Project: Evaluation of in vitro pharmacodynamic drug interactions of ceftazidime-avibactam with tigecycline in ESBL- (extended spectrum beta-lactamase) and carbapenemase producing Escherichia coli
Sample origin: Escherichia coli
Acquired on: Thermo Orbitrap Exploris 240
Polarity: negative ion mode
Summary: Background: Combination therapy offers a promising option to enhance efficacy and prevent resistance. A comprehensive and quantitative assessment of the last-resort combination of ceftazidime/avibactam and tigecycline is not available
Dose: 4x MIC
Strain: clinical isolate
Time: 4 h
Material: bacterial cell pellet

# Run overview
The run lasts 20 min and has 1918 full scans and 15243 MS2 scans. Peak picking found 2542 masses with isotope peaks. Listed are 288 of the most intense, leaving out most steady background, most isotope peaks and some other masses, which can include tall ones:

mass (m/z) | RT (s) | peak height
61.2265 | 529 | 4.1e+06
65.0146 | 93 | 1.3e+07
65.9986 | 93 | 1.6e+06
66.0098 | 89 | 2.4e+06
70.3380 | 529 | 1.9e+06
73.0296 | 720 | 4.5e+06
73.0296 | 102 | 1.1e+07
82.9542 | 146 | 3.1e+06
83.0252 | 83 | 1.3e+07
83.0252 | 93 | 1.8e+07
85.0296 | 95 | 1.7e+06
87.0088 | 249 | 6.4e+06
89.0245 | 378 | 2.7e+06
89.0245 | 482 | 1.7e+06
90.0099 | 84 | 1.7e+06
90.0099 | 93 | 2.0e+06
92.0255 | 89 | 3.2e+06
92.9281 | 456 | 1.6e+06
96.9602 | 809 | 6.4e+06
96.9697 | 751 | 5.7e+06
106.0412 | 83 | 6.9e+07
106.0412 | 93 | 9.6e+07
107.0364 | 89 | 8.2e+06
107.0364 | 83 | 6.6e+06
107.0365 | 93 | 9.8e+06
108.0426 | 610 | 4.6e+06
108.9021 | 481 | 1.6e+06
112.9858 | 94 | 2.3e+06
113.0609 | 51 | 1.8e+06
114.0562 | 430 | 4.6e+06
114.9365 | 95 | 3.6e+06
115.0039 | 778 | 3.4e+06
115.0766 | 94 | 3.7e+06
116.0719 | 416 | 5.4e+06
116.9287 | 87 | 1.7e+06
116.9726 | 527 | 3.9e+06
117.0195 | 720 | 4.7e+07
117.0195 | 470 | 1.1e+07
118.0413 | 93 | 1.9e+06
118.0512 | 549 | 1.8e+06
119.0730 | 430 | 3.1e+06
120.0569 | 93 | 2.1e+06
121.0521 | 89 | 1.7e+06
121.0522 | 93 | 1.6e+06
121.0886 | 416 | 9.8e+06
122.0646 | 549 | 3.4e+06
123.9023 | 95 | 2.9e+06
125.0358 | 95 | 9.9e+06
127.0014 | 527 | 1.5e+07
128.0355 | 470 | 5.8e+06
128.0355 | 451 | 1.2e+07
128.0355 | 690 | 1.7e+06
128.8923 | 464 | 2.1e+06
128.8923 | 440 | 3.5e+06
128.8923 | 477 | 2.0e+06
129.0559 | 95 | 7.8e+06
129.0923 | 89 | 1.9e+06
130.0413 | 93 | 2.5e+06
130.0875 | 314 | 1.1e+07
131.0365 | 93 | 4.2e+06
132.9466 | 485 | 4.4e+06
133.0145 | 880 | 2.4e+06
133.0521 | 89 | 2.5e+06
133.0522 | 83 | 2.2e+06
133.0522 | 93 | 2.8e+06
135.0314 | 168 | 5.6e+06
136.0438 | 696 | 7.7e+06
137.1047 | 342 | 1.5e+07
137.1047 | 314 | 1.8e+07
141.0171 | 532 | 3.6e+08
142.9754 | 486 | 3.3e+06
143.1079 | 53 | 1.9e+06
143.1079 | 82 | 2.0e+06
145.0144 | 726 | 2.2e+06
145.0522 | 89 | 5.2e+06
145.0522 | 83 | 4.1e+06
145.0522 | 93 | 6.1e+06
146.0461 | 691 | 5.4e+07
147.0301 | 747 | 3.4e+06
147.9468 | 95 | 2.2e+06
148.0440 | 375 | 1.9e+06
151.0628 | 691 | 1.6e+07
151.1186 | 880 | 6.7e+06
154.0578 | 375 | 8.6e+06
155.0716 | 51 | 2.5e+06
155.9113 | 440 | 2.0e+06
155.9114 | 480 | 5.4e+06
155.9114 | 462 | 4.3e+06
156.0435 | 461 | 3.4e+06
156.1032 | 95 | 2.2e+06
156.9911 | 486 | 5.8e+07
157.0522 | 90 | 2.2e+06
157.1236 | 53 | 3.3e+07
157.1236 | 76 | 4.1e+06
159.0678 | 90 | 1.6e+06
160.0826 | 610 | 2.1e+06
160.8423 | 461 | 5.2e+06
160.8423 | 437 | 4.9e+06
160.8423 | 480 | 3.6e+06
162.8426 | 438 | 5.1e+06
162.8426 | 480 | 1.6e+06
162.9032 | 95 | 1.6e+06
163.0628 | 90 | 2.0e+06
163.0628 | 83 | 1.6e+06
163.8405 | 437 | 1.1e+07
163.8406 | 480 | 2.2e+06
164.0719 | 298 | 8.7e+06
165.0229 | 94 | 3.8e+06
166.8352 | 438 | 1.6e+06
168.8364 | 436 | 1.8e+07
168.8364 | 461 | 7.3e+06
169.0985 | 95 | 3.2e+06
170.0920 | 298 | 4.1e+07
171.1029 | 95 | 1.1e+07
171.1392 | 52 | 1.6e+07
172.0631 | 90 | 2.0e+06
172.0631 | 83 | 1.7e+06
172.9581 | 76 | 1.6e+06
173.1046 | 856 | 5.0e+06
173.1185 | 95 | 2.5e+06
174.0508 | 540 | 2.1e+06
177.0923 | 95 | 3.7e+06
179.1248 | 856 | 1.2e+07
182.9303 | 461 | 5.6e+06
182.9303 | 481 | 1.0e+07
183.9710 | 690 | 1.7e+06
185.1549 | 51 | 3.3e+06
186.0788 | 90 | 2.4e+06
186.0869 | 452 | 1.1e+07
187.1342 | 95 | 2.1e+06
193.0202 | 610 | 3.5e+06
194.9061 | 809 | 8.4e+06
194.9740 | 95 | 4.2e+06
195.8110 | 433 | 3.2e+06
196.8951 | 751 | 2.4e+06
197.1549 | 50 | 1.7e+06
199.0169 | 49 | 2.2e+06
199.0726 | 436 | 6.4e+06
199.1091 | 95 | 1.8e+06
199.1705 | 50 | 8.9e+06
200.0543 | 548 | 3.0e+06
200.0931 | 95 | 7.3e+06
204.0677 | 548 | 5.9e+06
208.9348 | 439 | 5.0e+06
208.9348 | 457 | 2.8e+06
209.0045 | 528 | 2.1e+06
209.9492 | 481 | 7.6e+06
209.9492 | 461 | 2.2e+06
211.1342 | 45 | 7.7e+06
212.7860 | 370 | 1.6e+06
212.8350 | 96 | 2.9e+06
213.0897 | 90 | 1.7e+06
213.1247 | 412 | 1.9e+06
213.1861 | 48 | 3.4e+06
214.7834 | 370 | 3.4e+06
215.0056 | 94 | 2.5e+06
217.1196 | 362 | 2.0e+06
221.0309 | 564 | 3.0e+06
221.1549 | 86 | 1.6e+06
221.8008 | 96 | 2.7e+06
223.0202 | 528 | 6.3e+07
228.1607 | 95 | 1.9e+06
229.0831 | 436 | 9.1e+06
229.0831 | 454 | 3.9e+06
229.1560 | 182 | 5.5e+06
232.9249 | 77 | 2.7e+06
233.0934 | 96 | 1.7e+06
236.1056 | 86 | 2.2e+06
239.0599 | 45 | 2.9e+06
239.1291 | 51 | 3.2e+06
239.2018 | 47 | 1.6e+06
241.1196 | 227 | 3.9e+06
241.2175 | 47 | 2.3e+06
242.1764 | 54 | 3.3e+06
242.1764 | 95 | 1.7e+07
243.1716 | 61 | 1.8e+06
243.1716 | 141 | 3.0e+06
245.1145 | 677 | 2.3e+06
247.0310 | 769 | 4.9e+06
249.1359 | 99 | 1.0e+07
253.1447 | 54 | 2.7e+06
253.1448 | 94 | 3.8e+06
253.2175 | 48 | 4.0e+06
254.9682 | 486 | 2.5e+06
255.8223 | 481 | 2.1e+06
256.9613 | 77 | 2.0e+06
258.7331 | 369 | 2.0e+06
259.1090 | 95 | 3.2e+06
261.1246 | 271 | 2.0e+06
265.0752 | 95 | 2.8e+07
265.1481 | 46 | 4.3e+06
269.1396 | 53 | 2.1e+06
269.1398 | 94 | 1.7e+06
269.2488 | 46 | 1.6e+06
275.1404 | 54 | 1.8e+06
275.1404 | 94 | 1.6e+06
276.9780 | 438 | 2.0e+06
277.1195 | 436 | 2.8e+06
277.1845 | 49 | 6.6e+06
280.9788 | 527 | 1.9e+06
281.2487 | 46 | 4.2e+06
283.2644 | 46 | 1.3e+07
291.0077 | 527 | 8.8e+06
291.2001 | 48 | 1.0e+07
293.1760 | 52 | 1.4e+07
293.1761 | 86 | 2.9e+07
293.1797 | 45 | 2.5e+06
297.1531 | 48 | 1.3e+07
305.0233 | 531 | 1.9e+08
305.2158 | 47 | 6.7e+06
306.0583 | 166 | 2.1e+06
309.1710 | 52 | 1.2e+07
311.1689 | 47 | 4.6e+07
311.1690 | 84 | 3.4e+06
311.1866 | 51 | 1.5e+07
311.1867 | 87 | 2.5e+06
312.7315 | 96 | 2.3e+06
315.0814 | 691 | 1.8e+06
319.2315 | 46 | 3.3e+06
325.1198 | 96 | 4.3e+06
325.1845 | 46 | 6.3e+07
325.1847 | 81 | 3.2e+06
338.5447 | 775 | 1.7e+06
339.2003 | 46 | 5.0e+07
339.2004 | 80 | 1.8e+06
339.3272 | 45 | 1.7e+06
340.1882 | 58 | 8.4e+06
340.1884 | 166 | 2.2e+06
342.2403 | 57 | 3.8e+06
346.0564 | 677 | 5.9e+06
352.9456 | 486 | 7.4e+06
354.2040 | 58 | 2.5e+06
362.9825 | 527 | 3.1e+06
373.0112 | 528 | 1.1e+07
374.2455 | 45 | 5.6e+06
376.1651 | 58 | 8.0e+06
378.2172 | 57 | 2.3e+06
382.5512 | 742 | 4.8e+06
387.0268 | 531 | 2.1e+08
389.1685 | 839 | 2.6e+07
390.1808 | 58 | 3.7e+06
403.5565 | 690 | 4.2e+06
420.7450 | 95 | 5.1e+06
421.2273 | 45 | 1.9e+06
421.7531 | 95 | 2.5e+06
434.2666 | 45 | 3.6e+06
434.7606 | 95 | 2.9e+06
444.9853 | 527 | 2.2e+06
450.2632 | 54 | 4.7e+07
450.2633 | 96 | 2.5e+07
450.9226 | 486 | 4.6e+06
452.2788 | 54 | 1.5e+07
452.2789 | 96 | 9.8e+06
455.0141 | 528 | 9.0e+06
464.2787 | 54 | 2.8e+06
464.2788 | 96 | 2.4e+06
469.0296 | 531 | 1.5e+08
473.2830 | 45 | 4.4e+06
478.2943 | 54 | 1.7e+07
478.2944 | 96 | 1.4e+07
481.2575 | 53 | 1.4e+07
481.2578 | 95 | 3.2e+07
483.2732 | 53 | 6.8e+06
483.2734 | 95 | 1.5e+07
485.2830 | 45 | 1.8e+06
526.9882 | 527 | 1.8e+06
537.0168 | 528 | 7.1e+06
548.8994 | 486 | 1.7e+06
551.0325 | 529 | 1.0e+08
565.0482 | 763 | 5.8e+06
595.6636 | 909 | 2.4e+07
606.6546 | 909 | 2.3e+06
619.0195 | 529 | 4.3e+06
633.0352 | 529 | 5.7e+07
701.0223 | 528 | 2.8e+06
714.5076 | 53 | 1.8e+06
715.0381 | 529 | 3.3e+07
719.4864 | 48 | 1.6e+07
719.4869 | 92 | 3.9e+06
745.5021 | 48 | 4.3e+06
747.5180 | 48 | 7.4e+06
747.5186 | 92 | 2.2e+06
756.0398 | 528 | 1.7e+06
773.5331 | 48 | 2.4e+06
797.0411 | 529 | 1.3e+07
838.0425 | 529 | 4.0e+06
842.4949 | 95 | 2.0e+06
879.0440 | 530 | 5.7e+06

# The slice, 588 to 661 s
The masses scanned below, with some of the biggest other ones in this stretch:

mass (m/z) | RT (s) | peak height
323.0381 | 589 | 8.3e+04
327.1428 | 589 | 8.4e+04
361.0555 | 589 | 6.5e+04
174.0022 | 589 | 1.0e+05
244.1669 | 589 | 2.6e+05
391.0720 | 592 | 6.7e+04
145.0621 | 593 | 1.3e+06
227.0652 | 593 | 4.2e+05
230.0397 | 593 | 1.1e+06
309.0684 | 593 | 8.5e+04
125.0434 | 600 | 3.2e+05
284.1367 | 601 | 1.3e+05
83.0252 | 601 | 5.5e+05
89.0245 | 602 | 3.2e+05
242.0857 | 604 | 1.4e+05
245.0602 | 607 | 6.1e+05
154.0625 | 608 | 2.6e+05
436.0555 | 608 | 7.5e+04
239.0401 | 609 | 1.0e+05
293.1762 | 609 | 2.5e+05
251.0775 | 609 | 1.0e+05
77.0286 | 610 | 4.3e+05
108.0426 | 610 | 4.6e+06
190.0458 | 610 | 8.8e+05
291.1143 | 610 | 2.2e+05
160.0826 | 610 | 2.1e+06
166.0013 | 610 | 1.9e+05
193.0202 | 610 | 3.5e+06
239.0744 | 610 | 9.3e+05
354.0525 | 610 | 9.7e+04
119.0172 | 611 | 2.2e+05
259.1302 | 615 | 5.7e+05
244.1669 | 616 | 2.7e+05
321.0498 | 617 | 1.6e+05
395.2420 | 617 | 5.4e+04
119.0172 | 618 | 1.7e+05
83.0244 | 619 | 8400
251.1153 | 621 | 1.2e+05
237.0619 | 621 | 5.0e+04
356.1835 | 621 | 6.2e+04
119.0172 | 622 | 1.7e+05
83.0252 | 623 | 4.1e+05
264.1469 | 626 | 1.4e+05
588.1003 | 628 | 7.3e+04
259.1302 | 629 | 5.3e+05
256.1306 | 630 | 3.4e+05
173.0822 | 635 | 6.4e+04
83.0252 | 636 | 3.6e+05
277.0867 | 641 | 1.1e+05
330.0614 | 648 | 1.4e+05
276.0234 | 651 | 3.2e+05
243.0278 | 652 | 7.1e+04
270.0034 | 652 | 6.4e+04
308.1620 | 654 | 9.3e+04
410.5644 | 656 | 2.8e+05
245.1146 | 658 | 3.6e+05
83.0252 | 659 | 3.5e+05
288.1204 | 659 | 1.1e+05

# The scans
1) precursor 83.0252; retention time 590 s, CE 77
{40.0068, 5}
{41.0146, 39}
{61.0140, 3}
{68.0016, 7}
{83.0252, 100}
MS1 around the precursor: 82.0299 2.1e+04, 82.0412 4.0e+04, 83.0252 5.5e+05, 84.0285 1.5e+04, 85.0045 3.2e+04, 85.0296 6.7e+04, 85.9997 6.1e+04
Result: C3H3N2O-; most likely C3H4N2O as [M-H]-. No structure assigned.
Structure candidates for C3H4N2O [M-H]-, most likely first:
N-cyanoacetamide, CC(=O)NC#N: 43%
none of these: 57%
Assigned peaks:
83.0252 precursor
68.0016 C2N2O-•

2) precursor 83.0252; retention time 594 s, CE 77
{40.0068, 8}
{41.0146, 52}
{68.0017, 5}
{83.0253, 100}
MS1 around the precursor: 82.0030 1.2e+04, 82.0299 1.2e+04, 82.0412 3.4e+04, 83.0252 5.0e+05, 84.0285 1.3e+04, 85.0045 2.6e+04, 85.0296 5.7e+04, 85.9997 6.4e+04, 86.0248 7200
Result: C3H3N2O-; most likely C3H4N2O as [M-H]-. No structure assigned.
Structure candidates for C3H4N2O [M-H]-, most likely first:
N-cyanoacetamide, CC(=O)NC#N: 43%
none of these: 57%

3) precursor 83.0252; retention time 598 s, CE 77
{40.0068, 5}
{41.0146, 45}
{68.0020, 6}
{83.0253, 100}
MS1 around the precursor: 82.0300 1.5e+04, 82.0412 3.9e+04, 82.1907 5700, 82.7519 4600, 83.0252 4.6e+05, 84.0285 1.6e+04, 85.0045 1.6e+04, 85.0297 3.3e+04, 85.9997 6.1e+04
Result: C3H3N2O-; most likely C3H4N2O as [M-H]-. No structure assigned.
Structure candidates for C3H4N2O [M-H]-, most likely first:
N-cyanoacetamide, CC(=O)NC#N: 43%
none of these: 57%
Assigned peaks:
83.0253 precursor
68.0020 C2N2O-•

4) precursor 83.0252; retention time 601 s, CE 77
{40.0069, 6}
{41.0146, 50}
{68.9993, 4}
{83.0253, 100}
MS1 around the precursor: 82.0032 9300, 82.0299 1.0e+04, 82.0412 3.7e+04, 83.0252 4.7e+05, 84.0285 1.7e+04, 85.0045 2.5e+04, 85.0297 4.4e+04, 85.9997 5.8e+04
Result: Ion formula C3H3N2O-; adduct and structure open.
Structure candidates for C3H4N2O [M-H]-, most likely first:
1,3-Dihydroimidazol-2-one, O=c1[nH]cc[nH]1: 28%
Cyanoacetamide, N#CCC(N)=O: 5%
4H-1,3-oxazol-5-imine, N=C1CN=CO1: 4%
none of these: 63%

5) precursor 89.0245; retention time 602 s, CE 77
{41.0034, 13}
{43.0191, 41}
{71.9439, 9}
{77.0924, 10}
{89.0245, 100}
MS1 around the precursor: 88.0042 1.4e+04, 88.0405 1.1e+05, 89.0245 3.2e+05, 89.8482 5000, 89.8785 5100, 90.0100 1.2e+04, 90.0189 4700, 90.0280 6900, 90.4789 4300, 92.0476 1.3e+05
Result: Ion formula C3H5O3-; adduct and structure open.
Assigned peaks:
89.0245 precursor
43.0191 C2H3O- (CH2O2 lost)
41.0034 C2HO- (CH4O2 lost)

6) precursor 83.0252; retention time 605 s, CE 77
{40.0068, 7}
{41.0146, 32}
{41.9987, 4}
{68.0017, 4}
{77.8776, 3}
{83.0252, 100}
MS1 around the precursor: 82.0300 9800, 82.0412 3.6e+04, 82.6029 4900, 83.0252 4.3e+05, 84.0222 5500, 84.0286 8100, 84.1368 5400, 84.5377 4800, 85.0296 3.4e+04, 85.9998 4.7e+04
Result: C3H3N2O-; most likely C3H4N2O as [M-H]-. No structure assigned.
Structure candidates for C3H4N2O [M-H]-, most likely first:
N-cyanoacetamide, CC(=O)NC#N: 43%
none of these: 57%
Assigned peaks:
83.0252 precursor
68.0017 C2N2O-•
41.9987 CNO- (C2H3N lost)

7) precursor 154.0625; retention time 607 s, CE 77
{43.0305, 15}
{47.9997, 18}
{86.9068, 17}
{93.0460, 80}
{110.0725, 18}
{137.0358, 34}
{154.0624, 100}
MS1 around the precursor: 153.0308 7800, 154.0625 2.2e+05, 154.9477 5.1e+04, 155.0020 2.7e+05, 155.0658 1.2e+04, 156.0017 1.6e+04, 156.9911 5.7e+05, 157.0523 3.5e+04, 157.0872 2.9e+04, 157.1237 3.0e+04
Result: Ion formula C6H8N3O2-; adduct and structure open. Class: Carboxylic acids and derivatives.
Assigned peaks:
154.0624 precursor
137.0358 C6H5N2O2- (NH3 lost)
110.0725 C5H8N3- (CO2 lost)
93.0460 C5H5N2- (CH3NO2 lost)
47.9997 C4-•

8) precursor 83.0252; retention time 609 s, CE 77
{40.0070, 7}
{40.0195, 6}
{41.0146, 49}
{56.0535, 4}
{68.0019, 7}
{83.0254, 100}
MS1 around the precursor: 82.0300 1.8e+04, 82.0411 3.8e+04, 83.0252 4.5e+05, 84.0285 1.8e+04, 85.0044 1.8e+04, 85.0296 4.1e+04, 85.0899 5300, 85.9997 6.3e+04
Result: C3H3N2O-; most likely C3H4N2O as [M-H]-. No structure assigned.
Structure candidates for C3H4N2O [M-H]-, most likely first:
N-cyanoacetamide, CC(=O)NC#N: 43%
none of these: 57%
Assigned peaks:
83.0254 precursor
68.0019 C2N2O-•
40.0195 C2H2N- (HNCO lost)

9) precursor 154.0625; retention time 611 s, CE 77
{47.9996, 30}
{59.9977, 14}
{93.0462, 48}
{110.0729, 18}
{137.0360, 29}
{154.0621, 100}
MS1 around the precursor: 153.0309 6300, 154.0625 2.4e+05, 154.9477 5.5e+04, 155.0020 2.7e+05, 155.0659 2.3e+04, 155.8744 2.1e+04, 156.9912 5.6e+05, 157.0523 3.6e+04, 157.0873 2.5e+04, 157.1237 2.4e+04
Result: Ion formula C6H8N3O2-; adduct and structure open. Class: Carboxylic acids and derivatives.
Assigned peaks:
154.0621 precursor
137.0360 C6H5N2O2- (NH3 lost)
110.0729 C5H8N3- (CO2 lost)
93.0462 C5H5N2- (CH3NO2 lost)

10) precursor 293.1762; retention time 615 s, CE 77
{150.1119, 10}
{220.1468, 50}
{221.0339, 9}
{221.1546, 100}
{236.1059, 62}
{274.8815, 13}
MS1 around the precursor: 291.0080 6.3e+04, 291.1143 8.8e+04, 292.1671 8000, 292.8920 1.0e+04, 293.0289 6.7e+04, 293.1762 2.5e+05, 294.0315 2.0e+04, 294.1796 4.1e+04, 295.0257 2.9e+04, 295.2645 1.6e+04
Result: Level 4: C17H25O4-.
Assigned peaks:
236.1059 C13H16O4-•
221.1546 C14H21O2- (C3H4O2 lost)
220.1468 C14H20O2-•

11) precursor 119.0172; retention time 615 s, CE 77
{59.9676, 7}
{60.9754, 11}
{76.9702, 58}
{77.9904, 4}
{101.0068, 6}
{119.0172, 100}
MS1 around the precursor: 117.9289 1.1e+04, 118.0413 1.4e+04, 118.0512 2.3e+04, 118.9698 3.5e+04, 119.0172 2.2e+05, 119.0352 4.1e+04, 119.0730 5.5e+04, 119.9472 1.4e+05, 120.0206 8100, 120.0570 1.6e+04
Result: Ion formula probably C4H7O2S-. Class: Sulfonyls.
Assigned peaks:
119.0172 precursor
101.0068 C4H5OS- (H2O lost)
76.9702 CHO2S- (C3H6 lost)
60.9754 CHOS- (C3H6O lost)

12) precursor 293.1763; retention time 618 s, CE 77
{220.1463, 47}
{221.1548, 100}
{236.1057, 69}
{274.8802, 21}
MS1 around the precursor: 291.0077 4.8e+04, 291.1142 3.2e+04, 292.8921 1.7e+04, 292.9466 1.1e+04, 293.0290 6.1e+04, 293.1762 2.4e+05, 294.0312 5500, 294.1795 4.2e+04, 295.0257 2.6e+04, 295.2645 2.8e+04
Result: C17H25O4-; most likely C17H26O4 as [M-H]-. No structure assigned.
Structure candidates for C17H26O4 [M-H]-, most likely first:
CC(C)(C)C1=CC(O)(CCC(=O)O)C=C(C(C)(C)C)C1=O: 36%
CCOC(=O)C1=CC(O)(C(C)(C)C)C(=O)C(C(C)(C)C)=C1: 4%
(3,5-ditert-butyl-4-hydroxyphenyl) 3-hydroxypropanoate, CC(C)(C)c1cc(OC(=O)CCO)cc(C(C)(C)C)c1O: 4%
none of these: 56%
Assigned peaks:
236.1057 C13H16O4-•
221.1548 C14H21O2- (C3H4O2 lost)
220.1463 C14H20O2-•

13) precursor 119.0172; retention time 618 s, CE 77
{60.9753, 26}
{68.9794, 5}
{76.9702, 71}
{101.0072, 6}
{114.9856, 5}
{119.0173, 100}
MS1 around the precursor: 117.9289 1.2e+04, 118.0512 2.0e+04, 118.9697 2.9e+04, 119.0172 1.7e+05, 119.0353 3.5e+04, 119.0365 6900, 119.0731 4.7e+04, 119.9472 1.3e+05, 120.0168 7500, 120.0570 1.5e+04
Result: Ion formula probably C4H7O2S-. Class: Sulfonyls.
Assigned peaks:
119.0173 precursor
101.0072 C4H5OS- (H2O lost)
76.9702 CHO2S- (C3H6 lost)
60.9753 CHOS- (C3H6O lost)

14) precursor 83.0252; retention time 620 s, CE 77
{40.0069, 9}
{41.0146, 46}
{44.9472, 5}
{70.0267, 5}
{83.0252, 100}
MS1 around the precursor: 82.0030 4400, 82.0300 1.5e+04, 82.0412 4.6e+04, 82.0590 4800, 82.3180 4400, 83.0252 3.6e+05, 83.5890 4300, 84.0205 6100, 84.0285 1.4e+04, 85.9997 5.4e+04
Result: Ion formula C3H3N2O-; adduct and structure open.
Structure candidates for C3H4N2O [M-H]-, most likely first:
1,3-Dihydroimidazol-2-one, O=c1[nH]cc[nH]1: 28%
Cyanoacetamide, N#CCC(N)=O: 5%
none of these: 67%

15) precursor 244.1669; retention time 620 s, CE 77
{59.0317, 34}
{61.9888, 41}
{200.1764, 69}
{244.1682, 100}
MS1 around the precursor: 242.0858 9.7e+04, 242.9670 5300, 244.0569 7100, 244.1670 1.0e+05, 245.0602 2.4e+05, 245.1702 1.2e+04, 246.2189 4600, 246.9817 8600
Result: Ion formula C11H22N3O3-; adduct and structure open. Class: Carboxylic acids and derivatives.
Assigned peaks:
244.1682 precursor
200.1764 C10H22N3O- (CO2 lost)

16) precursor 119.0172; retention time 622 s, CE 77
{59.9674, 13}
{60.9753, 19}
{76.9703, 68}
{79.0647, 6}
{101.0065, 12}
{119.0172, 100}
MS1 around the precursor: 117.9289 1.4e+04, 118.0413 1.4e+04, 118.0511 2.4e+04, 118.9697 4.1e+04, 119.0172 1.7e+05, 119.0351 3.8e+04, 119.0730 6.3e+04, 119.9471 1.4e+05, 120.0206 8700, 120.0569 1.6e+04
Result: Ion formula probably C4H7O2S-. Class: Sulfonyls.
Assigned peaks:
119.0172 precursor
101.0065 C4H5OS- (H2O lost)
76.9703 CHO2S- (C3H6 lost)
60.9753 CHOS- (C3H6O lost)

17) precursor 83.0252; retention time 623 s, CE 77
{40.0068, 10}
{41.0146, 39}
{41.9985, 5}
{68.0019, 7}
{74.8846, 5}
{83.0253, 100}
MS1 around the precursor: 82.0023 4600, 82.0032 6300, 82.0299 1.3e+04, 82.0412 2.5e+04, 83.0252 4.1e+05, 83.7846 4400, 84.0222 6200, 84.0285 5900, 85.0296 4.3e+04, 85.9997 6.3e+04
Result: C3H3N2O-; most likely C3H4N2O as [M-H]-. No structure assigned.
Structure candidates for C3H4N2O [M-H]-, most likely first:
N-cyanoacetamide, CC(=O)NC#N: 43%
none of these: 57%
Assigned peaks:
83.0253 precursor
68.0019 C2N2O-•
41.9985 CNO- (C2H3N lost)

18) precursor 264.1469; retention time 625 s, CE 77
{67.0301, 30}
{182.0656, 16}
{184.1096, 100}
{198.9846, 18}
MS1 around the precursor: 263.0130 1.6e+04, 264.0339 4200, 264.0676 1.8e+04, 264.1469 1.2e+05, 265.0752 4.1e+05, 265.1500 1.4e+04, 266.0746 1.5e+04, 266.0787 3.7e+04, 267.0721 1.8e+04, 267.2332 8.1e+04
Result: C12H18N5O2-; most likely C12H19N5O2 as [M-H]-. No structure assigned.
Assigned peaks:
184.1096 C8H14N3O2- (C4H4N2 lost)
67.0301 C3H3N2-

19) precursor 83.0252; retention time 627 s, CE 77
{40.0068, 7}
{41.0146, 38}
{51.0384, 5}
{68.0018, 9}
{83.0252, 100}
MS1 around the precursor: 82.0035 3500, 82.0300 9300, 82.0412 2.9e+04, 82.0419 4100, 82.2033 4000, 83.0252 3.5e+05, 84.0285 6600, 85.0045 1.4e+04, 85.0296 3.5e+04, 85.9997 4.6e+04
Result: C3H3N2O-; most likely C3H4N2O as [M-H]-. No structure assigned.
Structure candidates for C3H4N2O [M-H]-, most likely first:
N-cyanoacetamide, CC(=O)NC#N: 43%
none of these: 57%
Assigned peaks:
83.0252 precursor
68.0018 C2N2O-•

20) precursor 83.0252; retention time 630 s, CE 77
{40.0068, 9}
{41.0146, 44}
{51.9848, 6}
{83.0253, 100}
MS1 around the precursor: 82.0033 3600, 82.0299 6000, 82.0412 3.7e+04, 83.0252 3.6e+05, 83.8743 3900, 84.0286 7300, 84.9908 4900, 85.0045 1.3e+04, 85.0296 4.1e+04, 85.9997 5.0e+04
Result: Ion formula C3H3N2O-; adduct and structure open.

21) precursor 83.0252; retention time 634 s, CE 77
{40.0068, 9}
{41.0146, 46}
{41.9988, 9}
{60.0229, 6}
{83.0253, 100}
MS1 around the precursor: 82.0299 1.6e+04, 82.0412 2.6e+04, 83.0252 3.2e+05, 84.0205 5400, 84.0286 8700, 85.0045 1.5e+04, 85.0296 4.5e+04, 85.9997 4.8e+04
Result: C3H3N2O-; most likely C3H4N2O as [M-H]-. No structure assigned.
Structure candidates for C3H4N2O [M-H]-, most likely first:
N-cyanoacetamide, CC(=O)NC#N: 30%
none of these: 70%
Assigned peaks:
83.0253 precursor
41.9988 CNO- (C2H3N lost)

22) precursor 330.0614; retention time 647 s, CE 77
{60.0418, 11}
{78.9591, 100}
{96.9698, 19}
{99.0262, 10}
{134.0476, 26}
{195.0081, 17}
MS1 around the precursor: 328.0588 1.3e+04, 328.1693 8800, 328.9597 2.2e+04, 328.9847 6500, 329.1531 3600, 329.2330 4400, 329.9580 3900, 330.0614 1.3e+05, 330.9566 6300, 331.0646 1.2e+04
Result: [M-H]- of C10H14N5O6P: Deoxyadenosine monophosphate, Nc1ncnc2c1ncn2C1CC(O)C(COP(=O)(O)O)O1, or an isomer much like it. Class: Purine nucleotides.
Assigned peaks:
134.0476 C5H4N5-
96.9698 H2O4P-
78.9591 O3P-

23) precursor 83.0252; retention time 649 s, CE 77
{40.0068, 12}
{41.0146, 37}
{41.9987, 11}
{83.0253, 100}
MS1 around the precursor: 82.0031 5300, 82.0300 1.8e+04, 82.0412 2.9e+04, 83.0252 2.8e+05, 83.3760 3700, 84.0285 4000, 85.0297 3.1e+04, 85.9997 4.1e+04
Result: C3H3N2O-; most likely C3H4N2O as [M-H]-. No structure assigned.
Structure candidates for C3H4N2O [M-H]-, most likely first:
N-cyanoacetamide, CC(=O)NC#N: 31%
none of these: 69%
Assigned peaks:
83.0253 precursor
41.9987 CNO- (C2H3N lost)

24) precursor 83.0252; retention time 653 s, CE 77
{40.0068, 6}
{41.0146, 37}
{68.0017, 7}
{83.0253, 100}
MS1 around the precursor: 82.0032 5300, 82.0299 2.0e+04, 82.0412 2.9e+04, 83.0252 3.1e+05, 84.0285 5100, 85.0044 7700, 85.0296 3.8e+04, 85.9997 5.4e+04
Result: C3H3N2O-; most likely C3H4N2O as [M-H]-. No structure assigned.
Structure candidates for C3H4N2O [M-H]-, most likely first:
N-cyanoacetamide, CC(=O)NC#N: 43%
none of these: 57%
Assigned peaks:
83.0253 precursor
68.0017 C2N2O-•

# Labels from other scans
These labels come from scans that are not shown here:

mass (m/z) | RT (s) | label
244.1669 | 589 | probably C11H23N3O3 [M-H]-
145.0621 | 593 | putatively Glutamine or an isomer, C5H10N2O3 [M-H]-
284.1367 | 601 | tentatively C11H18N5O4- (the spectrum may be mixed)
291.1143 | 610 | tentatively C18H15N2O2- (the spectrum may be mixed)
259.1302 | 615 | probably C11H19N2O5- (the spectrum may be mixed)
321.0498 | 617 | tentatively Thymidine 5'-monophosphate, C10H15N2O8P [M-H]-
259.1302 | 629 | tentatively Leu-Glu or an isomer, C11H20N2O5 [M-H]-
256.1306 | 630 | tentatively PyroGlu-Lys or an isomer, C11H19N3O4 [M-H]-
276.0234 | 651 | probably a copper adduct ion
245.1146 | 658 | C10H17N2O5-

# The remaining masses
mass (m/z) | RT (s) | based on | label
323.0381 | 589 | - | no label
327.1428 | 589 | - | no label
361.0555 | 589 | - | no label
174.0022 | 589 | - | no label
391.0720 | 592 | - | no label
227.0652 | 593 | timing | probably [M-H+CH3COONa]- of the molecule that gives 145.0621 (putatively Glutamine or an isomer)
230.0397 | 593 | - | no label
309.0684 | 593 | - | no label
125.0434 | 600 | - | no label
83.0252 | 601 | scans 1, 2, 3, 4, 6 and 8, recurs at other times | probably C3H4N2O [M-H]- (perhaps background, or a peak's tail)
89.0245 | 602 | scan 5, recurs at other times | C3H5O3- (perhaps background, or a peak's tail)
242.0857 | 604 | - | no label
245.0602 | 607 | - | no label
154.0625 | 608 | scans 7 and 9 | C6H8N3O2-
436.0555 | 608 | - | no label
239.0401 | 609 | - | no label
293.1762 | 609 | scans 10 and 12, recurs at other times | probably C17H26O4 [M-H]- (perhaps background, or a peak's tail)
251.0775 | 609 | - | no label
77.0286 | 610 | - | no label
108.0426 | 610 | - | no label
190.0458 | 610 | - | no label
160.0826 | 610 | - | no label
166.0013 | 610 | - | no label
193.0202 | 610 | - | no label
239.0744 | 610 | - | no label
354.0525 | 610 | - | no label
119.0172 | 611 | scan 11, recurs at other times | tentatively C4H7O2S- (perhaps background, or a peak's tail)
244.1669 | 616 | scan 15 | C11H22N3O3-
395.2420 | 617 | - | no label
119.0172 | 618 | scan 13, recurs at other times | tentatively C4H7O2S- (perhaps background, or a peak's tail)
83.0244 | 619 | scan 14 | C3H3N2O-
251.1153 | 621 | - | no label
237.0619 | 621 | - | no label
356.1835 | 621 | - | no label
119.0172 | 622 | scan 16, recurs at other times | tentatively C4H7O2S- (perhaps background, or a peak's tail)
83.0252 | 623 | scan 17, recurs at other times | probably C3H4N2O [M-H]- (perhaps background, or a peak's tail)
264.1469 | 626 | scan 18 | probably C12H19N5O2 [M-H]-
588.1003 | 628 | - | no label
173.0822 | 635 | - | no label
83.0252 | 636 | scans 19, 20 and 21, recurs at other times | probably C3H4N2O [M-H]- (perhaps background, or a peak's tail)
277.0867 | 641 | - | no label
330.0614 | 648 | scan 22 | Deoxyadenosine monophosphate or an isomer, C10H14N5O6P [M-H]-
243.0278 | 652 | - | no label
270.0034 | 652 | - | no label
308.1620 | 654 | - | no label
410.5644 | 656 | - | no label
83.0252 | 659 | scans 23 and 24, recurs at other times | probably C3H4N2O [M-H]- (perhaps background, or a peak's tail)
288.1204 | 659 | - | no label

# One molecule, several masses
- At 593 s, 2 masses probably come from one molecule, putatively Glutamine or an isomer (C5H10N2O3): 145.0621 [M-H]- and 227.0652 [M-H+CH3COONa]-.